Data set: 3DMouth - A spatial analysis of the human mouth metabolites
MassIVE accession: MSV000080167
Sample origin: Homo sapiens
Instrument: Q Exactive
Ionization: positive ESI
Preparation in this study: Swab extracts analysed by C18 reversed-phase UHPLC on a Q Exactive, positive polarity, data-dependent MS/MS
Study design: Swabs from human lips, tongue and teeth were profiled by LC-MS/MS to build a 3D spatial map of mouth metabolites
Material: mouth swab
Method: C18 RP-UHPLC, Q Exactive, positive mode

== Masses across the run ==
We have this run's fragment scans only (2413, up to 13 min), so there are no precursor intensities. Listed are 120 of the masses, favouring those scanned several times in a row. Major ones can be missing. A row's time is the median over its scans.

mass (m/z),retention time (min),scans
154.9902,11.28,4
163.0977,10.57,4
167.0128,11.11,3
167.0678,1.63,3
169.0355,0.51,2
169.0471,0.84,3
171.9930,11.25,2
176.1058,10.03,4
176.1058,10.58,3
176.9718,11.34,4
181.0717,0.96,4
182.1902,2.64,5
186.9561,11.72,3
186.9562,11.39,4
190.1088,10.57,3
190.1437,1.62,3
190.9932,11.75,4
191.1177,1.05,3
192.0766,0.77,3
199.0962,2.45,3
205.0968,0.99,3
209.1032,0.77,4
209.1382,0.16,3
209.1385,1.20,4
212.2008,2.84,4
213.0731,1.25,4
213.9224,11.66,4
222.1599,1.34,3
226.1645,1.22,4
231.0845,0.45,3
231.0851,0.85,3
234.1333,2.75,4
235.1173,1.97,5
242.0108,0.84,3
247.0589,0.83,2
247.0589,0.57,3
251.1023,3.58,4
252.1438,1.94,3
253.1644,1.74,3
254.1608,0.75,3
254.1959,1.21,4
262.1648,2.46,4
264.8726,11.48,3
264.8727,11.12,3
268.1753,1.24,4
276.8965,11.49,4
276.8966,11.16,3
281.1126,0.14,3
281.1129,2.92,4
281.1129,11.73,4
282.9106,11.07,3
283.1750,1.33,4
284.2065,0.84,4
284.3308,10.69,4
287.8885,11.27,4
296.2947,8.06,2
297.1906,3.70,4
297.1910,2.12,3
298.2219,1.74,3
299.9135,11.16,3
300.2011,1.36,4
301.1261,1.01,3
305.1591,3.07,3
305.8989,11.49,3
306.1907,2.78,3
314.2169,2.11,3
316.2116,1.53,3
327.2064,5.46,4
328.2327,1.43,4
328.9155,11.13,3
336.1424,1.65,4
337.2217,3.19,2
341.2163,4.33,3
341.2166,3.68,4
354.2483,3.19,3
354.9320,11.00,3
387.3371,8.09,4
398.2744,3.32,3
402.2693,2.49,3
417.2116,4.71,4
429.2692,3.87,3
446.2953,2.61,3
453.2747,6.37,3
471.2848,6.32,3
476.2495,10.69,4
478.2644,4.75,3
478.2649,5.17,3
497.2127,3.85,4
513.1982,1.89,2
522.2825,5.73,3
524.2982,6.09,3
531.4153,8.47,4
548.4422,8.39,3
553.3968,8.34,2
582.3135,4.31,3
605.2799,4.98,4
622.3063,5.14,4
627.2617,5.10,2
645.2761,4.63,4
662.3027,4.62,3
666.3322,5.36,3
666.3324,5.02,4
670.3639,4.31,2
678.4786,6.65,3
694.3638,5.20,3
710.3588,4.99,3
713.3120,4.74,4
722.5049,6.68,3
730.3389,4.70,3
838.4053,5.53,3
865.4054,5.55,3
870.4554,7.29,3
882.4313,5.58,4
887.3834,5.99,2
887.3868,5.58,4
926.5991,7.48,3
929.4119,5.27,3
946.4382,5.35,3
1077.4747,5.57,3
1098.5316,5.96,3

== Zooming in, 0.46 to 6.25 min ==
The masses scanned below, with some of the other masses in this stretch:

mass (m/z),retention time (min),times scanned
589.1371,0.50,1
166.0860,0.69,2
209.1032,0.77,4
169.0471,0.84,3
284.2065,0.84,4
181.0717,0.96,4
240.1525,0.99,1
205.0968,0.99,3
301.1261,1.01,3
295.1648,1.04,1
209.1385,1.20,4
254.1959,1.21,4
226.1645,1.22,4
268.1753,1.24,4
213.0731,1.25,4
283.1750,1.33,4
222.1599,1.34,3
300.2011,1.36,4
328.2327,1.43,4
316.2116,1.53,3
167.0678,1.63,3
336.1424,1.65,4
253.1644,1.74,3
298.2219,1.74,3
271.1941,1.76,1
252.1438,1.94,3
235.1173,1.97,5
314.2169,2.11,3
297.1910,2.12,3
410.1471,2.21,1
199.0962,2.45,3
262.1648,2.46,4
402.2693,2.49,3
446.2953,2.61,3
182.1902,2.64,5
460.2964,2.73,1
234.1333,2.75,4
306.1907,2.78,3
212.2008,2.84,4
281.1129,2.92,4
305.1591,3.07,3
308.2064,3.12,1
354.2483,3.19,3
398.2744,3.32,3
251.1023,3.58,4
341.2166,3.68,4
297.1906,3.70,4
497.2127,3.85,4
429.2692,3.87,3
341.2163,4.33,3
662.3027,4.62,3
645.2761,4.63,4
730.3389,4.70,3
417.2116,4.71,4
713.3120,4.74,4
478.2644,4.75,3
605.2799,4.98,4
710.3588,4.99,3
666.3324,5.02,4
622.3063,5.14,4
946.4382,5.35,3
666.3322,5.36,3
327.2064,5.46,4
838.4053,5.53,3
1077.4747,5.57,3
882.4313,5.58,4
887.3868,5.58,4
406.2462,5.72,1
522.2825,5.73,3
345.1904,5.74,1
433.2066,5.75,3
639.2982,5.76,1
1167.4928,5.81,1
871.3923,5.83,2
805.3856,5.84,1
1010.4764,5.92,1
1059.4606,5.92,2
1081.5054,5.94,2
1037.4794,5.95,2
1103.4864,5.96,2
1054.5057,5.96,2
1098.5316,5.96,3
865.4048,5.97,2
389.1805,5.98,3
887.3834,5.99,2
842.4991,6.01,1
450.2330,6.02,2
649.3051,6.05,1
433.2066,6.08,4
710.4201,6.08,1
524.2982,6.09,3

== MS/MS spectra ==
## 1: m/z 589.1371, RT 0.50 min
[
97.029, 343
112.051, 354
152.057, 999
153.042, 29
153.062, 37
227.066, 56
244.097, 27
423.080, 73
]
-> [M+H]+ of C19H25N8O12P; a weak lead is Nc1ccn(C2OC(COP(=O)(O)OC3C(CO)OC(n4cnc5c(=O)[nH]c(N)nc54)C3O)C(O)C2O)c(=O)n1 or something close to it. Estimated probability 0.52. Class: Pyrimidine nucleotides.
Chance of each structure for C19H25N8O12P [M+H]+:
- Nc1ccn(C2OC(COP(=O)(O)OC3C(CO)OC(n4cnc5c(=O)[nH]c(N)nc54)C3O)C(O)C2O)c(=O)n1 16%
- Nc1ccn(C2OC(CO)C(OP(=O)(O)OCC3OC(n4cnc5c(=O)[nH]c(N)nc54)C(O)C3O)C2O)c(=O)n1 6%
- N=c1ccn(C2OC(CO)C(O)C2OP(=O)(O)OCC2OC(n3cnc4c(O)nc(=N)[nH]c43)C(O)C2O)c(O)n1 3%
- none of these 75%
Peak assignments:
- 97.029 = C5H5O2+
- 112.051 = C4H6N3O+

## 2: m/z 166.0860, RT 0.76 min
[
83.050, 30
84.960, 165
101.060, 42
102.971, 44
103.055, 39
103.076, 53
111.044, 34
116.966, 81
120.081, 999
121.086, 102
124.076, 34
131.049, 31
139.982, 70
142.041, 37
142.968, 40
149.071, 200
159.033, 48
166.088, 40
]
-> [M+H]+ of C9H11NO2, probably Phenylalanine, NC(Cc1ccccc1)C(=O)O. Estimated probability 0.87. Class: Carboxylic acids and derivatives.
Chance of each structure for C9H11NO2 [M+H]+:
- Phenylalanine, NC(Cc1ccccc1)C(=O)O 87%
- none of these 13%
Peak assignments:
- 101.060 = C5H9O2+ (loss of C4H3N)
- 120.081 = C8H10N+ phenylalanine immonium
- 166.088 = C9H12NO2+ precursor

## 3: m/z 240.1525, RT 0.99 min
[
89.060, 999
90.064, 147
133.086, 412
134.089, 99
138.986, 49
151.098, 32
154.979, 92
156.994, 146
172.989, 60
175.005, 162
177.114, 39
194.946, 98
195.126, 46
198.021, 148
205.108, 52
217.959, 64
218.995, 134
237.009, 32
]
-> [M+H]+ of C10H22O6, probably pentaethylene glycol, OCCOCCOCCOCCOCCO. Estimated probability 0.83. Class: Organooxygen compounds. What was isolated is the M+1 isotope of that ion.

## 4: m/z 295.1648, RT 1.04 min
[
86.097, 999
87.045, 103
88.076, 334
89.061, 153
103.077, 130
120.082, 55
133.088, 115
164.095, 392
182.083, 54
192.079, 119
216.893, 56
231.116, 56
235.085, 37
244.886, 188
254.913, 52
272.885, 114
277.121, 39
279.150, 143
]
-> [M+H]+ of C15H22N2O4; a weak lead is Ile-Tyr, CCC(C)C(N)C(=O)NC(Cc1ccc(O)cc1)C(=O)O or something close to it. Estimated probability 0.58.
Chance of each structure for C15H22N2O4 [M+H]+:
- Ile-Tyr, CCC(C)C(N)C(=O)NC(Cc1ccc(O)cc1)C(=O)O 14%
- H-Leu-Tyr-OH, CC(C)CC(N)C(=O)NC(Cc1ccc(O)cc1)C(=O)O 6%
- none of these 80%
Peak assignments:
- 86.097 = C5H12N+
- 87.045 = C4H7O2+
- 88.076 = C4H10NO+
- 103.077 = C5H11O2+
- 120.082 = C8H10N+

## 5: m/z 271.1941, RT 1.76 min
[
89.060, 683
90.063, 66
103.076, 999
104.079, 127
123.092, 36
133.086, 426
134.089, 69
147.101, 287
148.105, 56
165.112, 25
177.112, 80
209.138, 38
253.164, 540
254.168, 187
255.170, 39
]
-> [M+NH4]+ of C11H24O6, probably 2,5,8,11,14-Pentaoxahexadecan-16-ol, COCCOCCOCCOCCOCCO. What was isolated is the M+1 isotope of that ion. Estimated probability 0.74.

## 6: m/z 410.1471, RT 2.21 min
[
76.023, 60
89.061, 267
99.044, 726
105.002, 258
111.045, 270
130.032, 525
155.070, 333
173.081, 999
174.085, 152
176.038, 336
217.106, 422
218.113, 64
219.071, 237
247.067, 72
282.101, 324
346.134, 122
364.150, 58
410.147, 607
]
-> Mass differences fit CH2O2 + H2O to 346.134. Fragments with one fitting formula: 111.045 C6H7O2+, 89.061 C4H9O2+. Possible markers: 89.061 (polyethylene glycol unit).

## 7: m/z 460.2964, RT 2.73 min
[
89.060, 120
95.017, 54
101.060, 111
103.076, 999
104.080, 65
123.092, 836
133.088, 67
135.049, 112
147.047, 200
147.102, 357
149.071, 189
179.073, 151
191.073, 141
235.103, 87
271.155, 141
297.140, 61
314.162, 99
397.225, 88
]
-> Fragments with one fitting formula: 123.092 C7H11N2+, 89.060 C4H9O2+.

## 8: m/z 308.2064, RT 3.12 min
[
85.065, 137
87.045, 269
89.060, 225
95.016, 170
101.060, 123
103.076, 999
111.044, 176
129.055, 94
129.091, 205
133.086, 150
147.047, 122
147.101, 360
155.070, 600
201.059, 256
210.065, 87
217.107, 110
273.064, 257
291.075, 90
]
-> Likely formula C14H26O6 ([M+NH4]+, ion C14H30NO6+). Estimated probability 0.81.
Chance of each structure for C14H26O6 [M+NH4]+:
- bis(2-ethoxyethyl) hexanedioate, CCOCCOC(=O)CCCCC(=O)OCCOCC 10%
- 1-O-butyl 6-O-[2-(2-hydroxyethoxy)ethyl] hexanedioate, CCCCOC(=O)CCCCC(=O)OCCOCCO 7%
- 6-[2-(2-butoxyethoxy)ethoxy]-6-oxohexanoic acid, CCCCOCCOCCOC(=O)CCCCC(=O)O 4%
- none of these 79%
Peak assignments:
- 85.065 = C5H9O+
- 87.045 = C4H7O2+
- 89.060 = C4H9O2+
- 101.060 = C5H9O2+
- 103.076 = C5H11O2+
- 111.044 = C6H7O2+
- 129.055 = C6H9O3+
- 129.091 = C7H13O2+
- 147.101 = C7H15O3+

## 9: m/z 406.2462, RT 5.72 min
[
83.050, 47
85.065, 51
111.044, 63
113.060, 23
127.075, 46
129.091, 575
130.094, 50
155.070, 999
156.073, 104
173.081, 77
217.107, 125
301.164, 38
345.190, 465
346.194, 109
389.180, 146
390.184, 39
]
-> Formula candidates: C19H36NO8+, score 0.10.

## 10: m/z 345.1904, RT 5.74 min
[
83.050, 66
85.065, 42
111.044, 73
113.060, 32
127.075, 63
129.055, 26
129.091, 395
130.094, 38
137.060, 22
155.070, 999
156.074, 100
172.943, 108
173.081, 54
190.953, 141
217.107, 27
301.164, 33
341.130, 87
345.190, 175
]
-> Formula candidates: C17H29O7+, score 0.30.

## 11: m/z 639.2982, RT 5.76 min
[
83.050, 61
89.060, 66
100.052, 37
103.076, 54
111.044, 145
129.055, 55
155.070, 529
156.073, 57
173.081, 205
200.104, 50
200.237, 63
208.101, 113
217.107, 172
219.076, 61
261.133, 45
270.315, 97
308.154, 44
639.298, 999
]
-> Fragments with one fitting formula: 89.060 C4H9O2+.

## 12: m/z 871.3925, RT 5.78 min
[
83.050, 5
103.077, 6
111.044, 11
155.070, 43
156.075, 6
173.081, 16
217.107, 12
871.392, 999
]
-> Fragments with one fitting formula: 103.077 C5H11O2+, 83.050 C5H7O+.

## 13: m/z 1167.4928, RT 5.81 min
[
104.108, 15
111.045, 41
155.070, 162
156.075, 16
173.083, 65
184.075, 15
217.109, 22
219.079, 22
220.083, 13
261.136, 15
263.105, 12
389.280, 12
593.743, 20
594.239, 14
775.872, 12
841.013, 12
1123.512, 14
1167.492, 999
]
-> Fragments with one fitting formula: 111.045 C6H7O2+, 104.108 C5H14NO+.

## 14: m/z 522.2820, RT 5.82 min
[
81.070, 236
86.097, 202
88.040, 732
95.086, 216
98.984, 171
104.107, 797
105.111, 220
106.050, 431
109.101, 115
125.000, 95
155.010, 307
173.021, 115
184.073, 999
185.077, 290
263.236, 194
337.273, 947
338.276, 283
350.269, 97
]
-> A weak lead: LPS 18:2, C24H44NO9P, [M+H]+. Estimated probability 0.68.
Peak assignments:
- 81.070 = C6H9+
- 86.097 = C5H12N+
- 88.040 = C3H6NO2+
- 95.086 = C7H11+
- 98.984 = H4O4P+
- 104.107 = C5H14NO+
- 106.050 = C3H8NO3+
- 109.101 = C8H13+
- 125.000 = C2H6O4P+
- 155.010 = C3H8O5P+
- 173.021 = C3H10O6P+
- 184.073 = C5H15NO4P+
- 263.236 = C18H31O+
- 337.273 = C21H37O3+
- 350.269 = C21H36NO3+

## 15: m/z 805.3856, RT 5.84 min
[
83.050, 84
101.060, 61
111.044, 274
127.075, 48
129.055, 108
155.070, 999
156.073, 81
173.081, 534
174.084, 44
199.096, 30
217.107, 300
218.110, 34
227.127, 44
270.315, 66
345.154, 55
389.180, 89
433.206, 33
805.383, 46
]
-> Likely formula C38H60O18 ([M+H]+, ion C38H61O18+). Estimated probability 0.71.
Peak assignments:
- 83.050 = C5H7O+
- 101.060 = C5H9O2+
- 111.044 = C6H7O2+
- 127.075 = C7H11O2+
- 129.055 = C6H9O3+
- 217.107 = C10H17O5+
- 227.127 = C12H19O4+
- 345.154 = C16H25O8+
- 389.180 = C18H29O9+
- 805.383 = C38H61O18+ precursor

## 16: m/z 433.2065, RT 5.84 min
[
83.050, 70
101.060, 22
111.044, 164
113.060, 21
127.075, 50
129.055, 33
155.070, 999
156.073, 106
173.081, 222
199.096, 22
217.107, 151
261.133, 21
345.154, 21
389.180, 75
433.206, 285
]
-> Tentatively 1,4,7,14,17,20-hexaoxacyclohexacosane-8,13,21,26-tetrone, O=C1CCCCC(=O)OCCOCCOC(=O)CCCCC(=O)OCCOCCO1 (C20H32O10, [M+H]+). Estimated probability 0.67. Class: Carboxylic acids and derivatives.
Chance of each structure for C20H32O10 [M+H]+:
- 1,4,7,14,17,20-hexaoxacyclohexacosane-8,13,21,26-tetrone, O=C1CCCCC(=O)OCCOCCOC(=O)CCCCC(=O)OCCOCCO1 67%
- none of these 33%
Peak assignments:
- 83.050 = C5H7O+
- 111.044 = C6H7O2+
- 127.075 = C7H11O2+
- 217.107 = C10H17O5+
- 389.180 = C18H29O9+ (loss of C2H4O)
- 433.206 = C20H33O10+ precursor

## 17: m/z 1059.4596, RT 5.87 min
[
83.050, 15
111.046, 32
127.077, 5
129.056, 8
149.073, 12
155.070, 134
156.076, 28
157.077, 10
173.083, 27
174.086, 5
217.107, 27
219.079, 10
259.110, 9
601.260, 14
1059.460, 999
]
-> Likely formula C48H76O24 ([M+Na]+, ion C48H76NaO24+). This ion alone may not settle the call. Estimated probability 0.72.
Peak assignments:
- 83.050 = C5H7O+
- 111.046 = C6H7O2+
- 127.077 = C7H11O2+
- 129.056 = C6H9O3+
- 259.110 = C17H16NaO+
- 1059.460 = C48H76NaO24+ precursor

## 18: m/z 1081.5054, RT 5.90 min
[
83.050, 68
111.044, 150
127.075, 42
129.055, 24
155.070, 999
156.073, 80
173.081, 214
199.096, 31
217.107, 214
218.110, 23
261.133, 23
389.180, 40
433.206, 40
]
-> Tentative composition C50H81O25+. Estimated probability 0.56.
Peak assignments:
- 83.050 = C5H7O+
- 111.044 = C6H7O2+
- 127.075 = C7H11O2+
- 217.107 = C10H17O5+
- 433.206 = C20H33O10+

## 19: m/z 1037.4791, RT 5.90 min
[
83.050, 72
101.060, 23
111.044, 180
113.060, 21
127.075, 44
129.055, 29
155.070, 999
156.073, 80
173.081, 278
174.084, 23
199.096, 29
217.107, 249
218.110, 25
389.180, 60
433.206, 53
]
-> Elutes with scan 17, and the two masses fit one molecule, C48H76O24, as [M+Na]+ there and [M+H]+ here. That would make the ion C48H77O24+.
Peak assignments:
- 83.050 = C5H7O+
- 111.044 = C6H7O2+
- 127.075 = C7H11O2+
- 217.107 = C10H17O5+
- 389.180 = C18H29O9+
- 433.206 = C20H33O10+

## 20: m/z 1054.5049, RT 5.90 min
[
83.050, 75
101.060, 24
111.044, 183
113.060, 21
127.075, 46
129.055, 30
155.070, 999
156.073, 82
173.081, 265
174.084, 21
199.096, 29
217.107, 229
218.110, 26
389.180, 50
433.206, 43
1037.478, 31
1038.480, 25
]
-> Comes out with scan 17, and together they fit one molecule, C48H76O24, as [M+Na]+ there and [M+NH4]+ here. That would make the ion C48H80NO24+.
Peak assignments:
- 83.050 = C5H7O+
- 111.044 = C6H7O2+
- 127.075 = C7H11O2+
- 217.107 = C10H17O5+
- 389.180 = C18H29O9+
- 433.206 = C20H33O10+

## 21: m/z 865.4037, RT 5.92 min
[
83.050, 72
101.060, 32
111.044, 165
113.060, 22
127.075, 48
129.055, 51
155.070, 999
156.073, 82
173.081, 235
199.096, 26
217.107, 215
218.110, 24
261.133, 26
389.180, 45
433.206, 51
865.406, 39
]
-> Tentative composition C40H65O20+. Estimated probability 0.81.
Peak assignments:
- 83.050 = C5H7O+
- 111.044 = C6H7O2+
- 127.075 = C7H11O2+
- 129.055 = C6H9O3+
- 217.107 = C10H17O5+
- 389.180 = C18H29O9+
- 433.206 = C20H33O10+
- 865.406 = C40H65O20+ precursor

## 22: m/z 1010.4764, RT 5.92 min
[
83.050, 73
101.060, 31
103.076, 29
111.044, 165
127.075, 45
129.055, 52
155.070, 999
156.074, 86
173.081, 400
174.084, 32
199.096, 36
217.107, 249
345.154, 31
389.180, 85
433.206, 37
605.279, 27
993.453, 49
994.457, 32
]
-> Tentative composition C46H76NO23+. Estimated probability 0.58.
Peak assignments:
- 83.050 = C5H7O+
- 111.044 = C6H7O2+
- 127.075 = C7H11O2+
- 129.055 = C6H9O3+
- 217.107 = C10H17O5+
- 389.180 = C18H29O9+
- 993.453 = C46H73O23+ (loss of NH3)

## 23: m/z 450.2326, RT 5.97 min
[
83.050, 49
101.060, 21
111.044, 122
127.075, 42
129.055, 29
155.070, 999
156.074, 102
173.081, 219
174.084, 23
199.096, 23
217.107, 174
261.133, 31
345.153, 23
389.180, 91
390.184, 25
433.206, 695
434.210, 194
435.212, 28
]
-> [M+NH4]+ of C20H32O10, probably 1,4,7,14,17,20-hexaoxacyclohexacosane-8,13,21,26-tetrone, O=C1CCCCC(=O)OCCOCCOC(=O)CCCCC(=O)OCCOCCO1. Estimated probability 0.74. Class: Carboxylic acids and derivatives.
Chance of each structure for C20H32O10 [M+NH4]+:
- 1,4,7,14,17,20-hexaoxacyclohexacosane-8,13,21,26-tetrone, O=C1CCCCC(=O)OCCOCCOC(=O)CCCCC(=O)OCCOCCO1 74%
- none of these 26%
Peak assignments:
- 83.050 = C5H7O+
- 111.044 = C6H7O2+
- 127.075 = C7H11O2+
- 217.107 = C10H17O5+
- 389.180 = C18H29O9+ (loss of C2H7NO)
- 433.206 = C20H33O10+ (loss of NH3)

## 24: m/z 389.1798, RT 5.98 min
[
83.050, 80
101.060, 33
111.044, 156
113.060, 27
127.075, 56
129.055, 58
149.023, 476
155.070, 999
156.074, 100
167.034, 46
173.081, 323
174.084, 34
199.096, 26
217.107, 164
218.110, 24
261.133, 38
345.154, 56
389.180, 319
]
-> Tentatively 1,4,7,14,17-pentaoxacyclotricosane-8,13,18,23-tetrone, O=C1CCCCC(=O)OCCOC(=O)CCCCC(=O)OCCOCCO1 (C18H28O9, [M+H]+). Estimated probability 0.65.
Chance of each structure for C18H28O9 [M+H]+:
- 1,4,7,14,17-pentaoxacyclotricosane-8,13,18,23-tetrone, O=C1CCCCC(=O)OCCOC(=O)CCCCC(=O)OCCOCCO1 65%
- none of these 35%
Peak assignments:
- 83.050 = C5H7O+
- 111.044 = C6H7O2+
- 127.075 = C7H11O2+
- 129.055 = C6H9O3+
- 149.023 = C8H5O3+
- 167.034 = C8H7O4+
- 217.107 = C10H17O5+
- 345.154 = C16H25O8+ (loss of C2H4O)
- 389.180 = C18H29O9+ precursor

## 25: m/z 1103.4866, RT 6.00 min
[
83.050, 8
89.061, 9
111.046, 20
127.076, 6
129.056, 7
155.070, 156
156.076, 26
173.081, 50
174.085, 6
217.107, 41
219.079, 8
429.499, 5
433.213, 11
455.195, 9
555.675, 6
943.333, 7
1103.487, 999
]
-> Tentative composition C52H79O25+. This scan alone may not settle the call. Estimated probability 0.74.
Chance of each structure for C52H78O25 [M+H]+:
- COCC1OC(OC2C(COCc3ccccc3)OC(C)C(OC)C2OC)C(OC)C(OC)C1OC1OC(CO)C(OC2OC(CO)C(OC3OC4COC(c5ccccc5)OC4C(O)C3O)C(O)C2O)C(OC)C1OC 11%
- none of these 89%
Peak assignments:
- 83.050 = C5H7O+
- 89.061 = C4H9O2+
- 111.046 = C6H7O2+
- 127.076 = C7H11O2+
- 129.056 = C6H9O3+
- 217.107 = C10H17O5+
- 455.195 = C22H31O10+
- 1103.487 = C52H79O25+ precursor

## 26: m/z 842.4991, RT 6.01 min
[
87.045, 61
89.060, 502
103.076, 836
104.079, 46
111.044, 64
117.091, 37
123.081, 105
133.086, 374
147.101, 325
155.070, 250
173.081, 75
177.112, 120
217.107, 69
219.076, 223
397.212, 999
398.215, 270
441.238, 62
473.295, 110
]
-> Fragments with one fitting formula: 89.060 C4H9O2+, 87.045 C4H7O2+. Possible markers: 89.060 (polyethylene glycol unit).

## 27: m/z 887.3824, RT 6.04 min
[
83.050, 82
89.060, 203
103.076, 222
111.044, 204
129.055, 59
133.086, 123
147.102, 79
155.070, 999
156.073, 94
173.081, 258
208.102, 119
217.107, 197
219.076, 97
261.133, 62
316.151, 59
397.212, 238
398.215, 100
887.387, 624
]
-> Likely formula C40H64O20 ([M+Na]+, ion C40H64NaO20+). This ion alone may not settle the call. Estimated probability 0.79.
Peak assignments:
- 83.050 = C5H7O+
- 89.060 = C4H9O2+
- 103.076 = C5H11O2+
- 111.044 = C6H7O2+
- 129.055 = C6H9O3+
- 147.102 = C7H15O3+
- 887.387 = C40H64NaO20+ precursor

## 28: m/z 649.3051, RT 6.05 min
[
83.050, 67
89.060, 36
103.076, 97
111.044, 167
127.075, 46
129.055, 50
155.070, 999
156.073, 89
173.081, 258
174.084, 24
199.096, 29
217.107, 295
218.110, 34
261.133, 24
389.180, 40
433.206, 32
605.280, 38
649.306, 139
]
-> Tentative composition C30H49O15+. Estimated probability 0.66.
Chance of each structure for C30H48O15 [M+H]+:
- O=C1CCCCC(=O)OCCOCCOC(=O)CCCCC(=O)OCCOCCOC(=O)CCCCC(=O)OCCOCCO1 (in silico) 22%
- none of these 78%
Peak assignments:
- 83.050 = C5H7O+
- 103.076 = C5H11O2+
- 111.044 = C6H7O2+
- 127.075 = C7H11O2+
- 129.055 = C6H9O3+
- 217.107 = C10H17O5+
- 389.180 = C18H29O9+
- 649.306 = C30H49O15+ precursor

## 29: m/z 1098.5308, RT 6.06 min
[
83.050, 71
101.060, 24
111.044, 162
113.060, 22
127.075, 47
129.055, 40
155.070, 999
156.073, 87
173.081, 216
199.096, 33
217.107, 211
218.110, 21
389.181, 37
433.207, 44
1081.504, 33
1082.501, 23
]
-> Likely formula C50H80O25 ([M+NH4]+, ion C50H84NO25+). Estimated probability 0.75.
Peak assignments:
- 83.050 = C5H7O+
- 111.044 = C6H7O2+
- 127.075 = C7H11O2+
- 129.055 = C6H9O3+
- 217.107 = C10H17O5+
- 433.207 = C20H33O10+

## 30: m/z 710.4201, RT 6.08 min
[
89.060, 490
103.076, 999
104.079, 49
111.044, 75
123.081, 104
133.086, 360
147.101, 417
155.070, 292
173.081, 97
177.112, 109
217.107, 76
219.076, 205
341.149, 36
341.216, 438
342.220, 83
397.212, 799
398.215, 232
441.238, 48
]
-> Fragments with one fitting formula: 89.060 C4H9O2+. Possible markers: 89.060 (polyethylene glycol unit). Formula candidates: C34H65NO12P+, score 0.10.

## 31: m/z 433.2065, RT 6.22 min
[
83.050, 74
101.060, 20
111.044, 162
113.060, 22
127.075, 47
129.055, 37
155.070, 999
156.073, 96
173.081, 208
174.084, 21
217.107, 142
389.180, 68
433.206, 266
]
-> Tentatively 1,4,7,14,17,20-hexaoxacyclohexacosane-8,13,21,26-tetrone, O=C1CCCCC(=O)OCCOCCOC(=O)CCCCC(=O)OCCOCCO1 (C20H32O10, [M+H]+). Estimated probability 0.67. Class: Carboxylic acids and derivatives.
Chance of each structure for C20H32O10 [M+H]+:
- 1,4,7,14,17,20-hexaoxacyclohexacosane-8,13,21,26-tetrone, O=C1CCCCC(=O)OCCOCCOC(=O)CCCCC(=O)OCCOCCO1 67%
- none of these 33%
Peak assignments:
- 83.050 = C5H7O+
- 111.044 = C6H7O2+
- 127.075 = C7H11O2+
- 217.107 = C10H17O5+
- 389.180 = C18H29O9+ (loss of C2H4O)
- 433.206 = C20H33O10+ precursor

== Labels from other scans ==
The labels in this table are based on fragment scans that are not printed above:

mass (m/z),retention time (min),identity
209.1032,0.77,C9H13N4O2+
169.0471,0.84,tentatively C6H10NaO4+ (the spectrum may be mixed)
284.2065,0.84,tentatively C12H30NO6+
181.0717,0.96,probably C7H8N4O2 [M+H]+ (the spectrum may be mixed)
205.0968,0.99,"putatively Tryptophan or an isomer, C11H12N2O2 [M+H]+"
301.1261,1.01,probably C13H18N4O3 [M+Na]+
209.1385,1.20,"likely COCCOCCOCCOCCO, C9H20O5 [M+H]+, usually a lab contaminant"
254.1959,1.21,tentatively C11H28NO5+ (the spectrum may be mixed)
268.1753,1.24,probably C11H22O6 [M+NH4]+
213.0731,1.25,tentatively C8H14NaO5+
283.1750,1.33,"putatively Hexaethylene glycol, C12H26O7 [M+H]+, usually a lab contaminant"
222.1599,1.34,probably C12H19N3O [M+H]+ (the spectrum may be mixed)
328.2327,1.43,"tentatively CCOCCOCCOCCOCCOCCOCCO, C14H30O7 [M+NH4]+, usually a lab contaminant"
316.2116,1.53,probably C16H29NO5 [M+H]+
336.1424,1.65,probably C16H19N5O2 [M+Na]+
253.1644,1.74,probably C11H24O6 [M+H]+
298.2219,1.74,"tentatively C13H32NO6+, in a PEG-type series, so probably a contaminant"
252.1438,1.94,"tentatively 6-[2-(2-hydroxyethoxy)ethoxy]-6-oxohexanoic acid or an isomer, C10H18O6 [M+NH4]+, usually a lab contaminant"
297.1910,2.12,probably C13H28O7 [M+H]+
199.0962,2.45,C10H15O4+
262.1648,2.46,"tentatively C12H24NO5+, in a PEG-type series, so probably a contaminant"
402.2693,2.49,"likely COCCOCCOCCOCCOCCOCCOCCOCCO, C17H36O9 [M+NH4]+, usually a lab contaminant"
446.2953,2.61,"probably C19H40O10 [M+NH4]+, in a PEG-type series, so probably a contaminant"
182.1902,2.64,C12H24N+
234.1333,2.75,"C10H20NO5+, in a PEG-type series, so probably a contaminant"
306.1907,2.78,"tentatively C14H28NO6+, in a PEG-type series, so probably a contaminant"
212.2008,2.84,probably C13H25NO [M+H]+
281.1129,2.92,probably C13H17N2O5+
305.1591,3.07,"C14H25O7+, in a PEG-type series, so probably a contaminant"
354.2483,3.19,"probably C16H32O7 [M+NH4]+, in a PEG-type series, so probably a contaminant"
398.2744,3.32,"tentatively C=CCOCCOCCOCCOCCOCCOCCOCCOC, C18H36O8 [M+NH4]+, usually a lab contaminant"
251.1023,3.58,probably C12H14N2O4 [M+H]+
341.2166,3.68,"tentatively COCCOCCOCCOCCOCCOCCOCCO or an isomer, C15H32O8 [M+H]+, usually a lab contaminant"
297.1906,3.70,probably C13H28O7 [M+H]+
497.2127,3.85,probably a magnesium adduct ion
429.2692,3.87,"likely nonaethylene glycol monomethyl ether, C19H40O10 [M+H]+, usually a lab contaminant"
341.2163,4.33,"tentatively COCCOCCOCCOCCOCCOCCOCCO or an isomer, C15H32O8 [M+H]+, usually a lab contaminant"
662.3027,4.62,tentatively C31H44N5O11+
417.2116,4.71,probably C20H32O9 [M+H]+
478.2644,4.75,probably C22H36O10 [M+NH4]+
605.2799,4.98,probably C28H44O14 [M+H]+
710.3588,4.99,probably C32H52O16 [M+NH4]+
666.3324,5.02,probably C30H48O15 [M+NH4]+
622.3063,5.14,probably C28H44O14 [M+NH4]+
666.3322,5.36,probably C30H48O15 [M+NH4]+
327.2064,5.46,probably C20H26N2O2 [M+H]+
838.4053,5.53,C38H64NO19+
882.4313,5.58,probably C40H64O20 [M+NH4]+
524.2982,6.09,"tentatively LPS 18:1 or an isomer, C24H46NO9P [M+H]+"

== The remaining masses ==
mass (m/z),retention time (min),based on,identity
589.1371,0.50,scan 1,"tentatively Nc1ccn(C2OC(COP(=O)(O)OC3C(CO)OC(n4cnc5c(=O)[nH]c(N)nc54)C3O)C(O)C2O)c(=O)n1 or an isomer, C19H25N8O12P [M+H]+"
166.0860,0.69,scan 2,"likely Phenylalanine, C9H11NO2 [M+H]+"
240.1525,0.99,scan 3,perhaps an isotope peak of C10H23O6+
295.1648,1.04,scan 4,"tentatively Ile-Tyr or an isomer, C15H22N2O4 [M+H]+"
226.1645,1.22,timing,"probably [M+NH4]+ of the molecule that gives 209.1385 (likely COCCOCCOCCOCCO), usually a lab contaminant"
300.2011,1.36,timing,"probably [M+NH4]+ of the molecule that gives 283.1750 (putatively Hexaethylene glycol), usually a lab contaminant"
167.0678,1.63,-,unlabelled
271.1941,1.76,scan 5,perhaps an isotope peak of C11H28NO6+
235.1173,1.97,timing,"probably [M+H]+ of the molecule that gives 252.1438 (C10H18O6), usually a lab contaminant"
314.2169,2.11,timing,probably [M+NH4]+ of the molecule that gives 297.1910 (C13H28O7)
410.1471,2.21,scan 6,unlabelled
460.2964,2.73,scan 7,unlabelled
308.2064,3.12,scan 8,probably C14H26O6 [M+NH4]+
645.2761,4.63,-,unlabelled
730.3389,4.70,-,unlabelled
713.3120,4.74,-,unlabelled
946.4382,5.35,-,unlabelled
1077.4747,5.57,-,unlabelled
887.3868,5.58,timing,probably [M+Na]+ of the molecule that gives 882.4313 (C40H64O20)
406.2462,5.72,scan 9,unlabelled
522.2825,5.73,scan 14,"tentatively LPS 18:2, C24H44NO9P [M+H]+"
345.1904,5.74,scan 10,unlabelled
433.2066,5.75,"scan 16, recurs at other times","tentatively 1,4,7,14,17,20-hexaoxacyclohexacosane-8,13,21,26-tetrone, C20H32O10 [M+H]+, usually a lab contaminant (perhaps background, or a peak's tail)"
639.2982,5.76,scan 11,unlabelled
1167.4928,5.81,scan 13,unlabelled
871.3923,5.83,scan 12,unlabelled
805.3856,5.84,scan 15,probably C38H60O18 [M+H]+
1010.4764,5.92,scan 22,tentatively C46H76NO23+
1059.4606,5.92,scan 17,probably C48H76O24 [M+Na]+
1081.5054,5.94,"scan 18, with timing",probably [M+H]+ of the molecule that gives 1098.5316 (C50H80O25)
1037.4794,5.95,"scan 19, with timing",probably [M+H]+ of the molecule that gives 1059.4606 (C48H76O24)
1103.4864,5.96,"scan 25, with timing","tentatively C52H79O25+, though it may just be [M+Na]+ of the molecule that gives 1098.5316 (C50H80O25)"
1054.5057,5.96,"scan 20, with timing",probably [M+NH4]+ of the molecule that gives 1059.4606 (C48H76O24)
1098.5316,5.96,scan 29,probably C50H80O25 [M+NH4]+
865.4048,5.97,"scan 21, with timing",probably [M+H]+ of the molecule that gives 887.3834 (C40H64O20)
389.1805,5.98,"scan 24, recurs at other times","tentatively 1,4,7,14,17-pentaoxacyclotricosane-8,13,18,23-tetrone, C18H28O9 [M+H]+, usually a lab contaminant (perhaps background, or a peak's tail)"
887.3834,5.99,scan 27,probably C40H64O20 [M+Na]+
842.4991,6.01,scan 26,unlabelled
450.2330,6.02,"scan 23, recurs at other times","likely 1,4,7,14,17,20-hexaoxacyclohexacosane-8,13,21,26-tetrone, C20H32O10 [M+NH4]+, usually a lab contaminant (perhaps background, or a peak's tail)"
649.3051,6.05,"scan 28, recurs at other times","tentatively C30H49O15+ (perhaps background, or a peak's tail)"
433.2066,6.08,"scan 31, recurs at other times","tentatively 1,4,7,14,17,20-hexaoxacyclohexacosane-8,13,21,26-tetrone, C20H32O10 [M+H]+, usually a lab contaminant (perhaps background, or a peak's tail)"
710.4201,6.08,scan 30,unlabelled

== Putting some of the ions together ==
- At 1.20 min, 2 masses probably come from one molecule, likely COCCOCCOCCOCCO (C9H20O5), usually a lab contaminant: 209.1385 [M+H]+ and 226.1645 [M+NH4]+.
- At 1.33 min, 2 masses probably come from one molecule, putatively Hexaethylene glycol (C12H26O7), usually a lab contaminant: 283.1750 [M+H]+ and 300.2011 [M+NH4]+.
- At 1.94 min, 2 masses probably come from one molecule, tentatively 6-[2-(2-hydroxyethoxy)ethoxy]-6-oxohexanoic acid or an isomer (C10H18O6), usually a lab contaminant: 252.1438 [M+NH4]+ and 235.1173 [M+H]+.
- At 2.12 min, 2 masses probably come from one molecule, C13H28O7: 297.1910 [M+H]+ and 314.2169 [M+NH4]+.
- At 5.58 min, 2 masses probably come from one molecule, C40H64O20: 882.4313 [M+NH4]+ and 887.3868 [M+Na]+.
- At 5.92 min, 3 masses probably come from one molecule, C48H76O24: 1059.4606 [M+Na]+, 1037.4794 [M+H]+ and 1054.5057 [M+NH4]+.
- At 5.96 min, 2 masses probably come from one molecule, C50H80O25: 1098.5316 [M+NH4]+ and 1081.5054 [M+H]+.
- At 5.99 min, 2 masses probably come from one molecule, C40H64O20: 887.3834 [M+Na]+ and 865.4048 [M+H]+.